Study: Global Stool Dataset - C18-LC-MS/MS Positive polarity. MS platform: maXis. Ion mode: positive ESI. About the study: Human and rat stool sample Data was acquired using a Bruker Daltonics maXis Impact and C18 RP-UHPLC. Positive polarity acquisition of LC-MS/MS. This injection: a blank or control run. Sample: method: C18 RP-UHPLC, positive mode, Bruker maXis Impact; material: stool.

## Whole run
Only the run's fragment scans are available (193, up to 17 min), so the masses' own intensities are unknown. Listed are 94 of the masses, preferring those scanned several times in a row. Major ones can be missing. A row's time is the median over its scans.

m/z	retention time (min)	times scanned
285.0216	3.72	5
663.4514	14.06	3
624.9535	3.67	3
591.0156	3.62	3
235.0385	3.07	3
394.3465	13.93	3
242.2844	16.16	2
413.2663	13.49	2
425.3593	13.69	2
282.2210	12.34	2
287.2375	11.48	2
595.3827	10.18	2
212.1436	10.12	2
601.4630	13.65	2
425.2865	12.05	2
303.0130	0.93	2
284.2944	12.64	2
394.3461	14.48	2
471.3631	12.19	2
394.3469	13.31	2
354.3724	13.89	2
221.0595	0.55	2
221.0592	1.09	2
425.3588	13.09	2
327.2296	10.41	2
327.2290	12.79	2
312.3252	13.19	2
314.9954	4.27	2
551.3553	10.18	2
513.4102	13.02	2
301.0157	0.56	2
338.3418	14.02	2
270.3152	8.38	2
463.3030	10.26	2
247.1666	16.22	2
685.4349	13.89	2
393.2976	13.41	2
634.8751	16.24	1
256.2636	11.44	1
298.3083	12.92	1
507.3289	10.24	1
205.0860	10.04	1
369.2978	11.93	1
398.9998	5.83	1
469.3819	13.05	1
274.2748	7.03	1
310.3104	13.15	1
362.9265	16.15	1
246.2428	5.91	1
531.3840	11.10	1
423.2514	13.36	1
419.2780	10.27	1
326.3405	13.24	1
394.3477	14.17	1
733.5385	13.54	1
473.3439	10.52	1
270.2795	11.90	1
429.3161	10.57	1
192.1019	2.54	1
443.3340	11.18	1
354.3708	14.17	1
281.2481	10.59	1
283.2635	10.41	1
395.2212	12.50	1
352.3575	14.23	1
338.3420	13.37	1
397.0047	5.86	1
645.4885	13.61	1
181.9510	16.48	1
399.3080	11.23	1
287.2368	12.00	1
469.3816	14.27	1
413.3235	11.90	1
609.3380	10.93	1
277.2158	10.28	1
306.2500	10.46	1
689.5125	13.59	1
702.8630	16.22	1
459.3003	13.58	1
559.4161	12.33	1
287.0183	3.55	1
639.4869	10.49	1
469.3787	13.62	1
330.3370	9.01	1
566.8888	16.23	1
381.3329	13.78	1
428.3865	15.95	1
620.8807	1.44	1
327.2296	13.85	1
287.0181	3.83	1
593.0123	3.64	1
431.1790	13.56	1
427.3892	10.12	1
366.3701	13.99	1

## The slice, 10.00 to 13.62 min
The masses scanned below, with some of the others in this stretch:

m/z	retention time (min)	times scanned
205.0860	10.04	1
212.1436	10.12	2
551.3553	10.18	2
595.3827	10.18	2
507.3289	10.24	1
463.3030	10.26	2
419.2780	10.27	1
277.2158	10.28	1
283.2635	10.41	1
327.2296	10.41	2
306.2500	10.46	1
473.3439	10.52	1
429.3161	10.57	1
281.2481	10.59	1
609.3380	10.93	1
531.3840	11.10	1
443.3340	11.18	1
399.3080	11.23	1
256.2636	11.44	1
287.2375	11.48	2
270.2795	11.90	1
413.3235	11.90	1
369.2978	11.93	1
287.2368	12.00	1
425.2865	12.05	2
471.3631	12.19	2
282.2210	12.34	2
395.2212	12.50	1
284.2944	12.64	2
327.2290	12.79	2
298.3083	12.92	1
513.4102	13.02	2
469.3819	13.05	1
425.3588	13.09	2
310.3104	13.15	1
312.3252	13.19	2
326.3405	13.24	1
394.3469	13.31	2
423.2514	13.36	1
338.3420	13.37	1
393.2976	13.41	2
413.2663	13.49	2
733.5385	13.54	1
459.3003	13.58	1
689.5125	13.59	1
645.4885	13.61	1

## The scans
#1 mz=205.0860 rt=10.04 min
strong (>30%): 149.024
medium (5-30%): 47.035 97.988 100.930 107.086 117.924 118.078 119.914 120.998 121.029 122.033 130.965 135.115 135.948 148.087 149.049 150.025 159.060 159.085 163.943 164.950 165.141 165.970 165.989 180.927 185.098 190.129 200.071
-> Ion formula C12H13O3+; adduct and structure open.
Annotated peaks:
  149.024 C8H5O3+ loss of C4H8
  121.029 C7H5O2+ loss of C5H8O
  107.086 C8H11+ loss of C4H2O3

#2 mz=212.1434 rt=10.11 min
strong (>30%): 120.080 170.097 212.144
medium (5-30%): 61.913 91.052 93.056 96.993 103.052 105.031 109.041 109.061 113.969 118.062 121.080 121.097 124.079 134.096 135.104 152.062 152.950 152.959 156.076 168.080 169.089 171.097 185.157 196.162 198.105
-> Likely formula C15H17N ([M+H]+, ion C15H18N+).
Annotated peaks:
  212.144 C15H18N+ (precursor)
  170.097 C12H12N+ loss of C3H6
  168.080 C12H10N+ loss of C3H8
  134.096 C9H12N+ loss of C6H6
  120.080 C8H10N+ loss of C7H8

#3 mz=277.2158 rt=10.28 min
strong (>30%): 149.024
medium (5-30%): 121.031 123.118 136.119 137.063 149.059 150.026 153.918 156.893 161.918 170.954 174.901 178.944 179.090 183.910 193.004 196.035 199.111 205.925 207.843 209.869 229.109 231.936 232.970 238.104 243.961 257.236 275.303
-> Tentative composition C18H29O2+. The call may need more than this one scan. Much of the strong signal is not assigned to this ion.

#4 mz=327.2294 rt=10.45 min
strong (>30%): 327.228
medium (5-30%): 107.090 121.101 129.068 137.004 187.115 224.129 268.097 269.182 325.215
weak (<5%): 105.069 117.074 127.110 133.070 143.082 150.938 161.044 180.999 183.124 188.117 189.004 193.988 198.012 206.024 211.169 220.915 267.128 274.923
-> Tentative composition C20H32NaO2+. This scan alone may not settle the call.

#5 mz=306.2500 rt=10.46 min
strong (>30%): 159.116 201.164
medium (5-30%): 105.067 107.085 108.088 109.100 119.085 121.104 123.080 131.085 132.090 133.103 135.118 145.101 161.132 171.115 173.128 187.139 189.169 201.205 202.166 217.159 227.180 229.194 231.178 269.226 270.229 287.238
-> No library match. Formula: undetermined. Neutral losses: 2 H2O to 270.229.

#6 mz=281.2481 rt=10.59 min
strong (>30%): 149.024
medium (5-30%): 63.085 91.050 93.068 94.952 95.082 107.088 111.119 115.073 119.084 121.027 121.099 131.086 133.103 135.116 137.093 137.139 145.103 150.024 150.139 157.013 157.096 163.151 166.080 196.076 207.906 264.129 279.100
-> Ion formula C18H33O2+; adduct and structure open. This scan alone may not settle the call. Much of the strong signal is not assigned to this ion.

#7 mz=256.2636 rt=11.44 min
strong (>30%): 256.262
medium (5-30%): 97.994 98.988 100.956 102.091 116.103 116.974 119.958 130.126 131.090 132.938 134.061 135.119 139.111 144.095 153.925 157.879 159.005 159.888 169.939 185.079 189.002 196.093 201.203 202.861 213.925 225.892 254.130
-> Tentative composition C16H34NO+. Much of the strong signal is not assigned to this ion.

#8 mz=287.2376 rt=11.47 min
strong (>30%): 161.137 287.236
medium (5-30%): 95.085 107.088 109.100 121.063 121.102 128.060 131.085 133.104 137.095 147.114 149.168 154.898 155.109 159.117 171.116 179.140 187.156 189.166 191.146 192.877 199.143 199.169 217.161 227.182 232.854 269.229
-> Tentative composition C20H31O+. This scan alone may not settle the call. Much of the strong signal is not assigned to this ion.

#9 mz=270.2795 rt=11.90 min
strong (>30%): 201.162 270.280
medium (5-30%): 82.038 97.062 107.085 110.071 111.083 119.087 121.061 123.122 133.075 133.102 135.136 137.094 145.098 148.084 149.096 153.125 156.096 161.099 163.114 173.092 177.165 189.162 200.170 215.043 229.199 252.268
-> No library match. Formula: undetermined. Neutral losses: H2O to 252.268.

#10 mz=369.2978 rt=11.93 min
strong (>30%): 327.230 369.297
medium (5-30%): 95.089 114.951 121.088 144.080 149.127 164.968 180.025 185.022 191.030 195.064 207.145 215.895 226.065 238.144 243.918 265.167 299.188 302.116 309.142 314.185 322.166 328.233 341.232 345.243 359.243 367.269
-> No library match. Formula: undetermined. Fragments with one fitting formula: 149.127 C6H17N2O2+, 144.080 C10H10N+.

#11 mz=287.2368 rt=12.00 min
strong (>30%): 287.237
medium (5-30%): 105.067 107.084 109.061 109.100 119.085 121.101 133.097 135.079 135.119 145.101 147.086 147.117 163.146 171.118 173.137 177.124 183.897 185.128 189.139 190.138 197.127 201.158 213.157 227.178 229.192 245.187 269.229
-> Ion formula C20H31O+; adduct and structure open.

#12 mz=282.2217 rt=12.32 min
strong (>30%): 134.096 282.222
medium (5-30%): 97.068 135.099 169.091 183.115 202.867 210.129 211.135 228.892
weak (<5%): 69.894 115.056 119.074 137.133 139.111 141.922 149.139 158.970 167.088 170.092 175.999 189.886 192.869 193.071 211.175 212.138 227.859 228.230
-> [M+H]+ of C20H27N; a weak lead is DBDPA, CC(C)(C)c1ccc(Nc2ccc(C(C)(C)C)cc2)cc1 or something close to it.
Annotated peaks:
  282.222 C20H28N+ (precursor)
  210.129 C15H16N+ loss of C5H12
  183.115 C14H15+ loss of C6H13N
  134.096 C9H12N+
Possible structures for C20H27N [M+H]+ (probability):
  35% DBDPA, CC(C)(C)c1ccc(Nc2ccc(C(C)(C)C)cc2)cc1
  65% not listed

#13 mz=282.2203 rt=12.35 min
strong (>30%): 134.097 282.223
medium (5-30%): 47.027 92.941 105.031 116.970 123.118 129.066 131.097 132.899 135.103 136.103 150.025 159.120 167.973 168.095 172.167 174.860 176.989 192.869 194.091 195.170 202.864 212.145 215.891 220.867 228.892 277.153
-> Ion formula C20H28N+; adduct and structure open. This scan alone may not settle the call.

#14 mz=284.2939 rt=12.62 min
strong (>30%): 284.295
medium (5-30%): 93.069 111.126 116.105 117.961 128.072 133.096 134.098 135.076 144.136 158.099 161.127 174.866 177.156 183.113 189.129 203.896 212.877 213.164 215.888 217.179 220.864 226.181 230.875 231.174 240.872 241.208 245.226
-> Tentative composition C18H38NO+. Much of the strong signal is not assigned to this ion.

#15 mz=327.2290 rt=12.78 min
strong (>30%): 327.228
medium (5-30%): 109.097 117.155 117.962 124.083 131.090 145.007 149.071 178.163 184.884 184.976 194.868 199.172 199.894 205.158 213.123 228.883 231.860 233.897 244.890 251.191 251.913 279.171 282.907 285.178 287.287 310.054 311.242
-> Tentative composition C20H32NaO2+. This scan alone may not settle the call.

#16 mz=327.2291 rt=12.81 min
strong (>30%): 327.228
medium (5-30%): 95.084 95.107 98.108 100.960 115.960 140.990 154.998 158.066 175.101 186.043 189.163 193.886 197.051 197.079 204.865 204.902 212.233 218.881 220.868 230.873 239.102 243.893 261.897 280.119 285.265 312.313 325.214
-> Tentative composition C20H32NaO2+. This scan alone may not settle the call. Much of the strong signal is not assigned to this ion.

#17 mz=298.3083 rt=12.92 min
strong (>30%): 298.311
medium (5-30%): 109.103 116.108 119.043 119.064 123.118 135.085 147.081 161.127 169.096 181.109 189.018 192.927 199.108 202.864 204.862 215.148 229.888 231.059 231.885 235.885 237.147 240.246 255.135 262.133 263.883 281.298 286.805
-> Tentative composition C19H40NO+. This scan alone may not settle the call.

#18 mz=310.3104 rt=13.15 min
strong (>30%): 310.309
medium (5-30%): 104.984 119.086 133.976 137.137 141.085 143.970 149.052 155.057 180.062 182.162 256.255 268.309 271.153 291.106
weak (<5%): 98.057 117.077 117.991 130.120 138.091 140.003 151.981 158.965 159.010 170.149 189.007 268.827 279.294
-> Tentative composition C20H40NO+.

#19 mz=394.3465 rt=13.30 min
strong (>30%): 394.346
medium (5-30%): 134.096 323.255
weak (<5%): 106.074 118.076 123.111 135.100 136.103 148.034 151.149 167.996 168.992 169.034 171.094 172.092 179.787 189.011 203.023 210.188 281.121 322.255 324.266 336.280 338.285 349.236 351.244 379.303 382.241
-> Tentative composition C28H44N+.

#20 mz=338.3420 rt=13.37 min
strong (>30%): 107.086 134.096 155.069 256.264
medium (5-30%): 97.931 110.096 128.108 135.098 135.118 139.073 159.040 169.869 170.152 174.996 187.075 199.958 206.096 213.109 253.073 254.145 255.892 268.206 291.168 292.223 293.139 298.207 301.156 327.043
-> Tentative composition C22H44NO+. This scan alone may not settle the call.

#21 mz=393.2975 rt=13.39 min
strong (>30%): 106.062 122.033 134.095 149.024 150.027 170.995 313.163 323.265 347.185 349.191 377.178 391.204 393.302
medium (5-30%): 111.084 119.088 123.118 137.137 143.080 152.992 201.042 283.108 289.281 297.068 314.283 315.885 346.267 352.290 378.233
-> Tentative composition C24H41O4+. This scan alone may not settle the call. Much of the strong signal is not assigned to this ion.

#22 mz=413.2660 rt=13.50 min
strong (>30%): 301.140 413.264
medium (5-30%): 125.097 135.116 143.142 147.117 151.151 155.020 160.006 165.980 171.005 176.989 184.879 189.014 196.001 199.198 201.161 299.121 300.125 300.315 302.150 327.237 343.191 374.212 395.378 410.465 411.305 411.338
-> Likely formula C24H38O4 ([M+Na]+, ion C24H38NaO4+).

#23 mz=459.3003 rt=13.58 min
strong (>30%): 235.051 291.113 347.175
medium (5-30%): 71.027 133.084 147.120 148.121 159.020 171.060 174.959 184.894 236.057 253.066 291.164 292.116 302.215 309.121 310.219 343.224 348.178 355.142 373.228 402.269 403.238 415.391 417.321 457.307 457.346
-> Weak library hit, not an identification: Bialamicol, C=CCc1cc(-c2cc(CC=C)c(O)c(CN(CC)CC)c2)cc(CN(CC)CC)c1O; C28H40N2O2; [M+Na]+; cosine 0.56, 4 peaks. Formula: undetermined. Neutral losses: C4H8 to 403.238.

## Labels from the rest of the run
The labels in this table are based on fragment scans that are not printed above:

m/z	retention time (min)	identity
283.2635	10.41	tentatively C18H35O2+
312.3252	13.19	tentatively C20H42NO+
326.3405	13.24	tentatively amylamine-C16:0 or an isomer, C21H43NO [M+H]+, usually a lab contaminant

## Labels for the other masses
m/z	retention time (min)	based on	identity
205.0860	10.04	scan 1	C12H13O3+
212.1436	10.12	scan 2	probably C15H17N [M+H]+
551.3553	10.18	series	probably an ethoxylated polymer, in a series with steps of C2H4O
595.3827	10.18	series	probably an ethoxylated polymer, in a series with steps of C2H4O
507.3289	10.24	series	probably an ethoxylated polymer, in a series with steps of C2H4O
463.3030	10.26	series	probably an ethoxylated polymer, in a series with steps of C2H4O
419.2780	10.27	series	probably an ethoxylated polymer, in a series with steps of C2H4O
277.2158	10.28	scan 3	tentatively C18H29O2+ (the spectrum may be mixed)
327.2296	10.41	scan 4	tentatively C20H32NaO2+
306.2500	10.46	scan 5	unlabelled
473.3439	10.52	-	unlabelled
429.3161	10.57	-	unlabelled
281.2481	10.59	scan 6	probably C18H33O2+ (the spectrum may be mixed)
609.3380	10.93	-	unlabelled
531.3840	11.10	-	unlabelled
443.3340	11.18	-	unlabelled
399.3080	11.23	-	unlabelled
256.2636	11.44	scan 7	tentatively C16H34NO+ (the spectrum may be mixed)
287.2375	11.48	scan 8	tentatively C20H31O+ (the spectrum may be mixed)
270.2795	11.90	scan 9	unlabelled
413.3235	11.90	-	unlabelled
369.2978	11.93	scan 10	unlabelled
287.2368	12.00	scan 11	probably C20H31O+
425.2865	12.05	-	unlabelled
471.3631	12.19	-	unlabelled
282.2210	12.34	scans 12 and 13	tentatively DBDPA or an isomer, C20H27N [M+H]+, usually a lab contaminant
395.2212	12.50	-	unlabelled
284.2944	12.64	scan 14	tentatively C18H38NO+ (the spectrum may be mixed)
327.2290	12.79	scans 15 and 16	tentatively C20H32NaO2+
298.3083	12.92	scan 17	tentatively C19H40NO+
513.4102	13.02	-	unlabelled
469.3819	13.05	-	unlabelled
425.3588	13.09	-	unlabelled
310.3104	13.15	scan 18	tentatively C20H40NO+
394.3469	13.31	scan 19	tentatively C28H44N+
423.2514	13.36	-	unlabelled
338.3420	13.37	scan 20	tentatively C22H44NO+
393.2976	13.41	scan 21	tentatively C24H41O4+ (the spectrum may be mixed)
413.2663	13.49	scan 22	probably C24H38O4 [M+Na]+
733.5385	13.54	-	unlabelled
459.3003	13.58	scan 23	unlabelled
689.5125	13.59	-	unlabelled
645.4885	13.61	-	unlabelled